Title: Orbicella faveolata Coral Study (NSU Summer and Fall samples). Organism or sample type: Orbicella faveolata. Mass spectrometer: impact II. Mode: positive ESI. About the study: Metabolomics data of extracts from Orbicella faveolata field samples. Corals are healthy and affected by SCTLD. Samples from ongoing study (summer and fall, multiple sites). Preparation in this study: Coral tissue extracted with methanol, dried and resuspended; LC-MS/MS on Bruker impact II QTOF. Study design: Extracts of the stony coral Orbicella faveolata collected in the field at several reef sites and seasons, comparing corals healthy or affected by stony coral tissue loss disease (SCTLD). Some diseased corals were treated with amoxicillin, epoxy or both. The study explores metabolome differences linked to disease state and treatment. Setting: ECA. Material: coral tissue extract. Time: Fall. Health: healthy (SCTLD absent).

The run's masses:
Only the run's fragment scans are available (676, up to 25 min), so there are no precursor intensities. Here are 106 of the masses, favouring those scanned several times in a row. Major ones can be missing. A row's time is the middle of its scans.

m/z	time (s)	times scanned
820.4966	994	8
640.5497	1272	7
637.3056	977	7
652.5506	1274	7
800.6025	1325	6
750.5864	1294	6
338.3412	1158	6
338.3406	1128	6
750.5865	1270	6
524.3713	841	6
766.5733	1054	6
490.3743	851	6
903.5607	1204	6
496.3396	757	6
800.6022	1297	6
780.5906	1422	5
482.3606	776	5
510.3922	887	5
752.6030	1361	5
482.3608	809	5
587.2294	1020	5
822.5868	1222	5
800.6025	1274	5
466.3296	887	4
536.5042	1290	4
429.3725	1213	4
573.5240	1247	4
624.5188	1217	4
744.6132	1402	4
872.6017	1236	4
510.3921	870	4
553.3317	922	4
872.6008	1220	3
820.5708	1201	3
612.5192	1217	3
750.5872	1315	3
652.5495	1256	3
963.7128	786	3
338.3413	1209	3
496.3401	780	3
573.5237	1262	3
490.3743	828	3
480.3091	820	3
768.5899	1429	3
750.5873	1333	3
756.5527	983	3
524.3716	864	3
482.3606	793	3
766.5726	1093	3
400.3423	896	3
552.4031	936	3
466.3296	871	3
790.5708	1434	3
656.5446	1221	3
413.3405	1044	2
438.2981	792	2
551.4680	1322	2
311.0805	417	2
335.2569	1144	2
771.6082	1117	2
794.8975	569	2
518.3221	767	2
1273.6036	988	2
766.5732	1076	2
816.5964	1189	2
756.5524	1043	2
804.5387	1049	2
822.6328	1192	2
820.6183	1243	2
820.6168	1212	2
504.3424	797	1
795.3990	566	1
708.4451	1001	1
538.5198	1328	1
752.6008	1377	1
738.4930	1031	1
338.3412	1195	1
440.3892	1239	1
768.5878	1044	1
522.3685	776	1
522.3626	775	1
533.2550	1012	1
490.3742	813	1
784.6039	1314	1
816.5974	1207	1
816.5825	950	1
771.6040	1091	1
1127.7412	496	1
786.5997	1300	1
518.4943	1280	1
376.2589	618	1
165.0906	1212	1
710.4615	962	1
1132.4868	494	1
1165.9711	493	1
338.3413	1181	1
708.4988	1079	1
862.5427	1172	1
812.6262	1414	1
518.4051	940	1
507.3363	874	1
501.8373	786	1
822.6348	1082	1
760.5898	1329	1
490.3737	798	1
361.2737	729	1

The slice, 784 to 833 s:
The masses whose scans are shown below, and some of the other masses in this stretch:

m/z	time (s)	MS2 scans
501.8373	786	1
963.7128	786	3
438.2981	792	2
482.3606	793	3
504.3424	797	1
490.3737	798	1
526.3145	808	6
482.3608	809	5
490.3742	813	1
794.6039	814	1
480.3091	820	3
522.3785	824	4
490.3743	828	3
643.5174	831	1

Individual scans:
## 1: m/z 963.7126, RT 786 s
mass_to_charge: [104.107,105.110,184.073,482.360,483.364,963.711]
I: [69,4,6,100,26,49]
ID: Best ion formula, uncertain: C48H105N2O12P2+.
Assigned peaks: 104.107 C5H14NO+; 963.711 C48H105N2O12P2+ precursor

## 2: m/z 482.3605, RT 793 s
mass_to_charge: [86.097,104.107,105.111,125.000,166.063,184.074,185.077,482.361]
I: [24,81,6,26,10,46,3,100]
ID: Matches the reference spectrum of LPC O-16:0: C24H52NO6P, ion [M+H]+.
Assigned peaks: 86.097 C5H12N+; 104.107 C5H14NO+; 125.000 C2H6O4P+; 166.063 C5H13NO3P+; 482.361 C24H53NO6P+ precursor

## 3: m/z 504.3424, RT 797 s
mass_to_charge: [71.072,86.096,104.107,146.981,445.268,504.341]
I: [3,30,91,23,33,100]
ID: Elutes with scan 2, and together they fit one molecule, C24H52NO6P, as [M+H]+ there and [M+Na]+ here. Tentatively the lipid LPC O-16:0 (C24H52NO6P, [M+Na]+).
Assigned peaks: 86.096 C5H12N+; 104.107 C5H14NO+; 146.981 C2H5NaO4P+; 445.268 C21H43NaO6P+; 504.341 C24H52NNaO6P+ precursor

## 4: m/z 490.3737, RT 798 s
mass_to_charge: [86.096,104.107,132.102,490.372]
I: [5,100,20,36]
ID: [M+H]+ of C26H51NO7; probably LDGCC 16:0, CCCCCCCCCCCCCCCC(=O)OCC(O)COC(OCC[N+](C)(C)C)C(=O)[O-] or a near isomer.
Assigned peaks: 86.096 C5H12N+; 104.107 C5H14NO+; 132.102 C6H14NO2+; 490.372 C26H52NO7+ precursor

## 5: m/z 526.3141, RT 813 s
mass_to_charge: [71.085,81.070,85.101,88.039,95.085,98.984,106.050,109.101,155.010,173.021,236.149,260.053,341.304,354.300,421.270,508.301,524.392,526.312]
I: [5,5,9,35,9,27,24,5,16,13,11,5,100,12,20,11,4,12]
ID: Tentatively the lipid LPS 18:0 (C24H48NO9P, [M+H]+).
Assigned peaks: 71.085 C5H11+; 81.070 C6H9+; 85.101 C6H13+; 88.039 C3H6NO2+; 95.085 C7H11+; 98.984 H4O4P+; 106.050 C3H8NO3+; 109.101 C8H13+; 155.010 C3H8O5P+; 173.021 C3H10O6P+; 236.149 C10H22NO5+; 260.053 C6H15NO8P+; 341.304 C21H41O3+; 354.300 C21H40NO3+; 421.270 C21H42O6P+; 508.301 C24H47NO8P+; 526.312 C24H49NO9P+ precursor

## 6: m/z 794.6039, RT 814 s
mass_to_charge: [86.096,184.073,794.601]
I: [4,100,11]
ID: Ion C46H85NO7P+, likely [M+H]+ of C46H84NO7P; structure open.

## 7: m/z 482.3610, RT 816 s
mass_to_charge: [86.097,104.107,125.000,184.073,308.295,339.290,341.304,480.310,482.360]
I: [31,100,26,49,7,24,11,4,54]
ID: Likely the lipid LPC O-16:0 (C24H52NO6P, [M+H]+).
Assigned peaks: 86.097 C5H12N+; 104.107 C5H14NO+; 125.000 C2H6O4P+; 339.290 C21H39O3+; 341.304 C21H41O3+; 482.360 C24H53NO6P+ precursor

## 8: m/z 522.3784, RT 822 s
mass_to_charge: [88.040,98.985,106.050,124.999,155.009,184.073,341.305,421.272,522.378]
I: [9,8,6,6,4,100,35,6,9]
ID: Fragments with one fitting formula: 106.050 C3H8NO3+, 88.040 C3H6NO2+. Formula: undetermined. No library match.

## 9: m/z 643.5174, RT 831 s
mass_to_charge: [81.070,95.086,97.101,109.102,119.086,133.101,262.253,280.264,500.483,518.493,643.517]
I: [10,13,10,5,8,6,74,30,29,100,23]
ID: Ion C36H72N2O5P+, likely [M+H]+ of C36H71N2O5P; structure open.
Assigned peaks: 81.070 C6H9+; 95.086 C7H11+; 97.101 C7H13+; 109.102 C8H13+; 119.086 C9H11+; 133.101 C10H13+; 262.253 C18H32N+; 280.264 C18H34NO+; 500.483 C34H62NO+; 518.493 C34H64NO2+; 643.517 C36H72N2O5P+ precursor
Structure candidates for C36H71N2O5P [M+H]+, most likely first: CCCCCCCCCC=CCCC=CC(O)C(COP(=O)(O)CCN)NC(=O)CCCCCCCCCCCCCCC (0.57); none of these (0.43)

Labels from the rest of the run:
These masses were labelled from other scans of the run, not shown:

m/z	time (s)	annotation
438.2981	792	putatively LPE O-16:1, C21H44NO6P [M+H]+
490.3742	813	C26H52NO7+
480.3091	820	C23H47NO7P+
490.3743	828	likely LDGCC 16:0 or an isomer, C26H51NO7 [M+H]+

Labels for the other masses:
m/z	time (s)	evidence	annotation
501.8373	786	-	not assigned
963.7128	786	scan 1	tentatively C48H105N2O12P2+
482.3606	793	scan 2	putatively LPC O-16:0, C24H52NO6P [M+H]+
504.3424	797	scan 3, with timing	probably [M+Na]+ of the molecule that gives 482.3606 (putatively LPC O-16:0)
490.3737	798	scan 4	likely LDGCC 16:0 or an isomer, C26H51NO7 [M+H]+
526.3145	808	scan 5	tentatively LPS 18:0, C24H48NO9P [M+H]+
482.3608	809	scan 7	likely LPC O-16:0, C24H52NO6P [M+H]+
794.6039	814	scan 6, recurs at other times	probably C46H84NO7P [M+H]+ (perhaps background, or a peak's tail)
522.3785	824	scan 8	not assigned
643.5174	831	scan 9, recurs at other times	probably C36H71N2O5P [M+H]+ (perhaps background, or a peak's tail)

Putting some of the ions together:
- At 793 s, 2 masses probably come from one molecule, putatively LPC O-16:0 (C24H52NO6P): 482.3606 [M+H]+ and 504.3424 [M+Na]+.